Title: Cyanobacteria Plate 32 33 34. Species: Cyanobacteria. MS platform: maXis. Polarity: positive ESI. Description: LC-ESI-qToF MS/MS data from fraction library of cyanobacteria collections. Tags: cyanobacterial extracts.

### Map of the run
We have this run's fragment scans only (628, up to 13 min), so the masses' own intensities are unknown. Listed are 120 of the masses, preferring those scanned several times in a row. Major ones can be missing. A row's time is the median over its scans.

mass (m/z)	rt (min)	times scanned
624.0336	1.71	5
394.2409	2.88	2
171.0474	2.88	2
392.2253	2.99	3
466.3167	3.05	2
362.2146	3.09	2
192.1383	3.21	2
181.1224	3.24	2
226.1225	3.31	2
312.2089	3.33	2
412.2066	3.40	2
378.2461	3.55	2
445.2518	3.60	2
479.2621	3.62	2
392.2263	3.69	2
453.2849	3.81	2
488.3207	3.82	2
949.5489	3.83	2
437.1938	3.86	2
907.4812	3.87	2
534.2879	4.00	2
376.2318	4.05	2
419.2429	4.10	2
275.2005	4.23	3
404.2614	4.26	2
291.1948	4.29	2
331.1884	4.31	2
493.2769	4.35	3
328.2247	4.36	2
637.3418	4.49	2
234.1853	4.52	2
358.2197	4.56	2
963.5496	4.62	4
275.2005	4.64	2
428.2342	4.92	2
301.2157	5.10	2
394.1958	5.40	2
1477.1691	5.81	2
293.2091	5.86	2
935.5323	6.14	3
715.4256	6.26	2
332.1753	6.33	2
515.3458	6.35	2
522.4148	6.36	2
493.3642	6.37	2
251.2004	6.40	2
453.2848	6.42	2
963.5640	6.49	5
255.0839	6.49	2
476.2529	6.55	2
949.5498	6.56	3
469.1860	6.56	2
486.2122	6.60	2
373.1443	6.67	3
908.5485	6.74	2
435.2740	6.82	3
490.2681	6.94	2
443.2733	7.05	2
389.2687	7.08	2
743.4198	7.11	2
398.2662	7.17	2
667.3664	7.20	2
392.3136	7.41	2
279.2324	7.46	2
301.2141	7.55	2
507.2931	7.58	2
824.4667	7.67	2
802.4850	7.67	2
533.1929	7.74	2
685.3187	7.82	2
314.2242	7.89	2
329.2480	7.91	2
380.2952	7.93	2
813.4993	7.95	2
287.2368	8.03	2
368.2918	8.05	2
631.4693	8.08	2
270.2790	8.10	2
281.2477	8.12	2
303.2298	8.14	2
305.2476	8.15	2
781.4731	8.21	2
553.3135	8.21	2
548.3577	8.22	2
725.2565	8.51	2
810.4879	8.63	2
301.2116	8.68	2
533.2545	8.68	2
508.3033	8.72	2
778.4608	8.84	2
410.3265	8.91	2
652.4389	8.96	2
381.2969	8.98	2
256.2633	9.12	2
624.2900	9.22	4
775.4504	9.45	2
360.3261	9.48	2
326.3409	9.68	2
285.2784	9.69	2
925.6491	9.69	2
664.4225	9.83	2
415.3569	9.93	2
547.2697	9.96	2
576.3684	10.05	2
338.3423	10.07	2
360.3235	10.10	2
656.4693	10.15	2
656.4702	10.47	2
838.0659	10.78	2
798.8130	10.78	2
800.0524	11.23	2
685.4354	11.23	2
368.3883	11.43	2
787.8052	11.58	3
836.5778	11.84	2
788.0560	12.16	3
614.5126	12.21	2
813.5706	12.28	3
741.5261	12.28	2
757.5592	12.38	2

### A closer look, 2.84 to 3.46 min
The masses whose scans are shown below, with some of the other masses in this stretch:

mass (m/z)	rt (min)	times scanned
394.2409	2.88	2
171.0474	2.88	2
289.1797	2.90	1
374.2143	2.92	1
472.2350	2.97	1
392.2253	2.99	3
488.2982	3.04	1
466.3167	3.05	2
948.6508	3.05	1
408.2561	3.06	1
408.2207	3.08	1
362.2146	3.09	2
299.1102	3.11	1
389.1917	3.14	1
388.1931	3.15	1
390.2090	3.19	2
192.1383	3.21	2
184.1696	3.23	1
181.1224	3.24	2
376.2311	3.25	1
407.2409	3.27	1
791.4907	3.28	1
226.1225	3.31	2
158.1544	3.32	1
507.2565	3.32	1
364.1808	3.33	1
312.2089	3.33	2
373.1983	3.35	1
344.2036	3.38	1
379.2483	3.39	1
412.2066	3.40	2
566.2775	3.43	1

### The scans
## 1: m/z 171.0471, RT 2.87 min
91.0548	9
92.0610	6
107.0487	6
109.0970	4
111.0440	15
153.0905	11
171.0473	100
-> Ion C8H11O2S+, likely [M+H]+ of C8H10O2S; structure open. Estimated probability 0.91.
Peak assignments: 91.0548: C7H7+ loss of CH4O2S; 92.0610: C7H8+•; 107.0487: C7H7O+ loss of CH4OS; 111.0440: C6H7O2+ loss of C2H4S; 171.0473: C8H11O2S+ precursor
Possible structures for C8H10O2S [M+H]+ (probability): methyl p-tolyl sulfone, Cc1ccc(S(C)(=O)=O)cc1, p=0.34; 1-methyl-2-methylsulfonylbenzene, Cc1ccccc1S(C)(=O)=O, p=0.07; something else, p=0.59

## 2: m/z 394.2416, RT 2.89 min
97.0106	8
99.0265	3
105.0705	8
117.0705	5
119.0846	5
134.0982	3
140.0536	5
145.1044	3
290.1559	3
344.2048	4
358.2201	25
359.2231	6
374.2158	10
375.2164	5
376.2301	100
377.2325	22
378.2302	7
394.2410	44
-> Best ion formula, uncertain: C22H36NO3S+. A better scan would help confirm this. Estimated probability 0.82.
Peak assignments: 97.0106: C5H5S+; 105.0705: C8H9+; 117.0705: C9H9+; 119.0846: C9H11+; 140.0536: C7H10NS+; 358.2201: C22H32NOS+ loss of 2 H2O; 376.2301: C22H34NO2S+ loss of H2O; 394.2410: C22H36NO3S+ precursor

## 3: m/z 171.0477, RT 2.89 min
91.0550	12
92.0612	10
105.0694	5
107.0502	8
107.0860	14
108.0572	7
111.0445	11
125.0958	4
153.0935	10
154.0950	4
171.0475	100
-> Ion C8H11O2S+, likely [M+H]+ of C8H10O2S; structure open. Estimated probability 0.94.
Peak assignments: 91.0550: C7H7+ loss of CH4O2S; 92.0612: C7H8+•; 105.0694: C8H9+ loss of H2O2S; 107.0502: C7H7O+ loss of CH4OS; 107.0860: C8H11+ loss of O2S; 108.0572: C7H8O+•; 111.0445: C6H7O2+ loss of C2H4S; 171.0475: C8H11O2S+ precursor
Possible structures for C8H10O2S [M+H]+ (probability): methyl p-tolyl sulfone, Cc1ccc(S(C)(=O)=O)cc1, p=0.34; 1-methyl-2-methylsulfonylbenzene, Cc1ccccc1S(C)(=O)=O, p=0.07; something else, p=0.59

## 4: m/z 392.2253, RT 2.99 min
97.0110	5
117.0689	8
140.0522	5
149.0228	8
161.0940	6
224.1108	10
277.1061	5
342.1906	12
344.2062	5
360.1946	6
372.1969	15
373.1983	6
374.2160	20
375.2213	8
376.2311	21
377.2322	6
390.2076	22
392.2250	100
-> Best ion formula, uncertain: C22H34NO3S+.

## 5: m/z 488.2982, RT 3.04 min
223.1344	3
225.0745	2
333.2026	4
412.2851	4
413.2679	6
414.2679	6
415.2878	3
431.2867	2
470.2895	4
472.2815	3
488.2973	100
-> Best ion formula, uncertain: C26H43NNaO6+. Estimated probability 0.85.
Peak assignments: 333.2026: C18H30NaO4+ loss of C8H13NO2; 412.2851: C26H38NO3+; 470.2895: C26H41NNaO5+ loss of H2O; 472.2815: C26H41NaO6+•; 488.2973: C26H43NNaO6+ precursor

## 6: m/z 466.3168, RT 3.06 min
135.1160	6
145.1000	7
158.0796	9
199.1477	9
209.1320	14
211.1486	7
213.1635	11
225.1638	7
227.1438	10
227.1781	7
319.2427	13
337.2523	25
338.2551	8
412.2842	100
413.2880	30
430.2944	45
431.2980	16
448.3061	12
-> [M+H]+, C26H43NO6, CC(CCC(=O)NCC(=O)O)C1CCC2C3C(O)CC4CC(O)CCC4(C)C3CC(O)C12C, glycocholic acid [level 2].
Peak assignments: 199.1477: C15H19+; 209.1320: C16H17+; 211.1486: C16H19+; 213.1635: C16H21+; 225.1638: C17H21+; 227.1438: C16H19O+; 227.1781: C17H23+; 319.2427: C24H31+; 337.2523: C24H33O+; 412.2842: C26H38NO3+ loss of 3 H2O; 430.2944: C26H40NO4+ loss of 2 H2O; 448.3061: C26H42NO5+ loss of H2O

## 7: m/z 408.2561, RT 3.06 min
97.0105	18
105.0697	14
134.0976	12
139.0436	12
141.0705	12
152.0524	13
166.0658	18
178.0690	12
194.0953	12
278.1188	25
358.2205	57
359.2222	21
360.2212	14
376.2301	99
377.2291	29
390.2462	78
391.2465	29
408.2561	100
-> Ranked ion formulas (unconfirmed): C23H38NO3S+, score 0.49. Precursor loses H2O to 390.2462, CH4O to 376.2301. By mass alone: 141.0705 C11H9+, 105.0697 C8H9+.

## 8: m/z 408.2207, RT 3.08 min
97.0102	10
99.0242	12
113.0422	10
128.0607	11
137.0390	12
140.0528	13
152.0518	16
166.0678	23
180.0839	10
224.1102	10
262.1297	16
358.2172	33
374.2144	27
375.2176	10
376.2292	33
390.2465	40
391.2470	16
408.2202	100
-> Not annotated.

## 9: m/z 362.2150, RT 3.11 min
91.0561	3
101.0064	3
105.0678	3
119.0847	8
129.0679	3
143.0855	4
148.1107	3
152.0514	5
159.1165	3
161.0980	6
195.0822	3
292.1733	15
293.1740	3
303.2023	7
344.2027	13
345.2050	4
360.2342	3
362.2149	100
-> Ranked ion formulas (unconfirmed): C15H33NNaO7+, score 0.47. Precursor loses H2O to 344.2027. By mass alone: 159.1165 C12H15+, 143.0855 C11H11+, 119.0847 C9H11+.

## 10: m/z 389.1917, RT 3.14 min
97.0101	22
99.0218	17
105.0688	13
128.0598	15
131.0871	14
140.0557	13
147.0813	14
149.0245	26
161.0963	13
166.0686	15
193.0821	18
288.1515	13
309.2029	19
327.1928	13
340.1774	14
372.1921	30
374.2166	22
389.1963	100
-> Best ion formula, uncertain: C20H30NaO6+. A better scan would help confirm this.

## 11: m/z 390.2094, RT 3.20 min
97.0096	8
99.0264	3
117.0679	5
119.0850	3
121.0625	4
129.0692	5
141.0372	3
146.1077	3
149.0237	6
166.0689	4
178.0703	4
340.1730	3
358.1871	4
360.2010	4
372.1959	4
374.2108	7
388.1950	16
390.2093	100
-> By mass alone: 129.0692 C10H9+, 119.0850 C9H11+.

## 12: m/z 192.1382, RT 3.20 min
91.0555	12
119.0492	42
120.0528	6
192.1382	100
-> The ion is C12H18NO+. Estimated probability 1.00.
Peak assignments: 119.0492: C8H7O+ loss of C4H11N; 192.1382: C12H18NO+ precursor

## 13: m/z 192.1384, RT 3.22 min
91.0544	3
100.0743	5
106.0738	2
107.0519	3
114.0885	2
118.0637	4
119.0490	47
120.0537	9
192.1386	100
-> The ion is C12H18NO+. A better scan would help confirm this. Estimated probability 0.98.
Peak assignments: 91.0544: C7H7+ loss of C5H11NO; 119.0490: C8H7O+ loss of C4H11N; 192.1386: C12H18NO+ precursor

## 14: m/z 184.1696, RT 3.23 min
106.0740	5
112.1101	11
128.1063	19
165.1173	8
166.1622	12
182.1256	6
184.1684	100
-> Ion C11H22NO+, likely [M+H]+ of C11H21NO; structure open.

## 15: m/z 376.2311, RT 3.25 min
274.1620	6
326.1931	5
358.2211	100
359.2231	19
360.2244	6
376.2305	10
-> Ranked ion formulas (unconfirmed): C16H35NNaO7+, score 0.69; C22H34NO2S+, score 0.17. Top candidate: [M+Na]+ of C16H35NO7. Under C16H35NNaO7+: peaks explained: 358.2211 C16H33NNaO6+, 274.1620 C11H25NNaO5+. Precursor loses H2O to 358.2211.

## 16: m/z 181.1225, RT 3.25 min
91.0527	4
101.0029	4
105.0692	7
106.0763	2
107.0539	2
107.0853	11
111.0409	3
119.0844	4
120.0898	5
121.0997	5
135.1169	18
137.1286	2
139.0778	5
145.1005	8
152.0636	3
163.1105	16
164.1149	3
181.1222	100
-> Tentatively Dihydroactinidiolide, CC1(C)CCCC2(C)OC(=O)C=C12 (C11H16O2, [M+H]+). A better scan would help confirm this. Estimated probability 0.69.
Peak assignments: 105.0692: C8H9+ loss of C3H8O2; 107.0853: C8H11+ loss of C3H6O2; 119.0844: C9H11+ loss of C2H6O2; 135.1169: C10H15+ loss of CH2O2; 145.1005: C11H13+ loss of 2 H2O; 163.1105: C11H15O+ loss of H2O; 181.1222: C11H17O2+ precursor
Possible structures for C11H16O2 [M+H]+ (probability): Dihydroactinidiolide, CC1(C)CCCC2(C)OC(=O)C=C12, p=0.69; 3,6,6-trimethyl-4,5,7,7a-tetrahydro-1-benzofuran-2-one, CC1=C2CCC(C)(C)CC2OC1=O, p=0.06; 3,4-dimethyl-1-oxaspiro[4.5]dec-3-en-2-one, CC1=C(C)C2(CCCCC2)OC1=O, p=0.04; something else, p=0.21

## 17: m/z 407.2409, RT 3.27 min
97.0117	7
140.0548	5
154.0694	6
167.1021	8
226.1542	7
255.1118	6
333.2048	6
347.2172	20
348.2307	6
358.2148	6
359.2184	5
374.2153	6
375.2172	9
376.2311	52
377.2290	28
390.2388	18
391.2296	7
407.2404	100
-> Precursor loses CH2O to 377.2290, C2H4O2 to 347.2172.

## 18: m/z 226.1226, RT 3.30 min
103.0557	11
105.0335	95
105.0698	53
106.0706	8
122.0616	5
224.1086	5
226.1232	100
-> The ion is C15H16NO+. Estimated probability 1.00. Likely class: Benzene and substituted derivatives.
Peak assignments: 105.0335: C7H5O+ loss of C8H11N; 105.0698: C8H9+ loss of C7H7NO; 226.1232: C15H16NO+ precursor

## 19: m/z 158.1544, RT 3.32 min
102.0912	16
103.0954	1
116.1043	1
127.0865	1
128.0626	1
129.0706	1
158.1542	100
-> Ion C9H20NO+, likely [M+H]+ of C9H19NO; structure open. A better scan would help confirm this. Estimated probability 0.84.
Peak assignments: 102.0912: C5H12NO+ loss of C4H8; 158.1542: C9H20NO+ precursor

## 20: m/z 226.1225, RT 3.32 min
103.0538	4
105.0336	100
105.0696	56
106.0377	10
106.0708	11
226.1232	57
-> The ion is C15H16NO+. Estimated probability 1.00.
Peak assignments: 103.0538: C8H7+ loss of C7H9NO; 105.0336: C7H5O+ loss of C8H11N; 105.0696: C8H9+ loss of C7H7NO; 226.1232: C15H16NO+ precursor

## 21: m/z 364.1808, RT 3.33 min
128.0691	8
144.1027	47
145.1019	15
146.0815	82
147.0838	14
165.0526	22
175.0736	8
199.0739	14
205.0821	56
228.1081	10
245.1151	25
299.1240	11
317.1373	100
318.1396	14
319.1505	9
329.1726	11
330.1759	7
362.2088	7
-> By mass alone: 146.0815 C6H12NO3+, 145.1019 C11H13+, 144.1027 C7H14NO2+.

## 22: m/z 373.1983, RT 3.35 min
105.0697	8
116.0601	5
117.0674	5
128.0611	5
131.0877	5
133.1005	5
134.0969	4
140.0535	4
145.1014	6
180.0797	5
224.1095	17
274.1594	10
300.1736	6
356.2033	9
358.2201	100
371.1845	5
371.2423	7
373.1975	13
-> Best ion formula, uncertain: C20H30NaO5+. Some main peaks are unassigned, so the spectrum may be mixed.

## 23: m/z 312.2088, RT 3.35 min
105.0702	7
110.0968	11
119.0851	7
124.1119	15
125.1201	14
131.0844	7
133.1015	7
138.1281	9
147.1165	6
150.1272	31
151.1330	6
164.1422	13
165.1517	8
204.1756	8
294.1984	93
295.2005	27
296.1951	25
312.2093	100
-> Best ion formula, uncertain: C18H31ClNO+. Estimated probability 0.59.
Peak assignments: 105.0702: C8H9+; 110.0968: C7H12N+; 119.0851: C9H11+ loss of C9H20ClNO; 124.1119: C8H14N+ loss of C10H17ClO; 131.0844: C10H11+; 133.1015: C10H13+ loss of C8H18ClNO; 138.1281: C9H16N+ loss of C9H15ClO; 147.1165: C11H15+ loss of C7H16ClNO; 150.1272: C10H16N+ loss of C8H15ClO; 164.1422: C11H18N+ loss of C7H13ClO; 204.1756: C14H22N+ loss of C4H9ClO; 294.1984: C18H29ClN+ loss of H2O; 312.2093: C18H31ClNO+ precursor

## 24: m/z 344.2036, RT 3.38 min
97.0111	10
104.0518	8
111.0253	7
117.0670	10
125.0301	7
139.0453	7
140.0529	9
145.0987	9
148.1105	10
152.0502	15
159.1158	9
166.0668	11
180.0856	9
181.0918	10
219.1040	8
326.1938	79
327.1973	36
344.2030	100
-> Precursor loses H2O to 326.1938.

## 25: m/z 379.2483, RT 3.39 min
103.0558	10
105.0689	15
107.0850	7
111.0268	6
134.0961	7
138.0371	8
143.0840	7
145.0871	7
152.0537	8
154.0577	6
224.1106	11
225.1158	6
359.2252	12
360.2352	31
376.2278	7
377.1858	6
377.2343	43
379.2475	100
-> Best ion formula, uncertain: C22H35O5+. A better scan would help confirm this.

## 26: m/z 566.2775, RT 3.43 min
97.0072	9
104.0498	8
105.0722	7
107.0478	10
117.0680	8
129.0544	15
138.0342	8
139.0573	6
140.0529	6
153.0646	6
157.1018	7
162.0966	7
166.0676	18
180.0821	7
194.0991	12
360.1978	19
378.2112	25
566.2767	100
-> By mass alone: 157.1018 C12H13+, 104.0498 C7H6N+.

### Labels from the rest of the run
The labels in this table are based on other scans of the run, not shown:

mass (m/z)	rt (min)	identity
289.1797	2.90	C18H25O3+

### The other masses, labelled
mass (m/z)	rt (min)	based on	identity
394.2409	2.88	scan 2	tentatively C22H36NO3S+
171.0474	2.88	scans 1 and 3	probably C8H10O2S [M+H]+
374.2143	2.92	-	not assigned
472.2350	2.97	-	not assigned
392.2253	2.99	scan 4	tentatively C22H34NO3S+
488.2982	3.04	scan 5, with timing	probably [M+Na]+ of the molecule that gives 466.3167 (putatively glycocholic acid)
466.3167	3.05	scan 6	putatively glycocholic acid, C26H43NO6 [M+H]+
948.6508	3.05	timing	probably [2M+NH4]+ of the molecule that gives 466.3167 (putatively glycocholic acid)
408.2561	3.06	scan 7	not assigned
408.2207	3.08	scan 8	not assigned
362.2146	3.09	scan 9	not assigned
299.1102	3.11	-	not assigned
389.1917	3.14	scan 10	tentatively C20H30NaO6+
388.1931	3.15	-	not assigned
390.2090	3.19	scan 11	not assigned
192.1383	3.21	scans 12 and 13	C12H18NO+
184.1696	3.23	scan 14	probably C11H21NO [M+H]+
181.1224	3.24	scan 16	tentatively Dihydroactinidiolide, C11H16O2 [M+H]+
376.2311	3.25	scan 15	not assigned
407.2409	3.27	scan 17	not assigned
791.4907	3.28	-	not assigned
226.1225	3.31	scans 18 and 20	C15H16NO+
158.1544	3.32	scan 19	probably C9H19NO [M+H]+
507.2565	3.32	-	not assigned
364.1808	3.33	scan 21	not assigned
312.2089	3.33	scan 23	tentatively C18H31ClNO+
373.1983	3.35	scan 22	tentatively C20H30NaO5+ (the spectrum may be mixed)
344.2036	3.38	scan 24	not assigned
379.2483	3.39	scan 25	tentatively C22H35O5+
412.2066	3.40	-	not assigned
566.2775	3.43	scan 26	not assigned

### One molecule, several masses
- At 3.05 min, 3 masses probably come from one molecule, putatively glycocholic acid (C26H43NO6): 466.3167 [M+H]+, 488.2982 [M+Na]+ and 948.6508 [2M+NH4]+.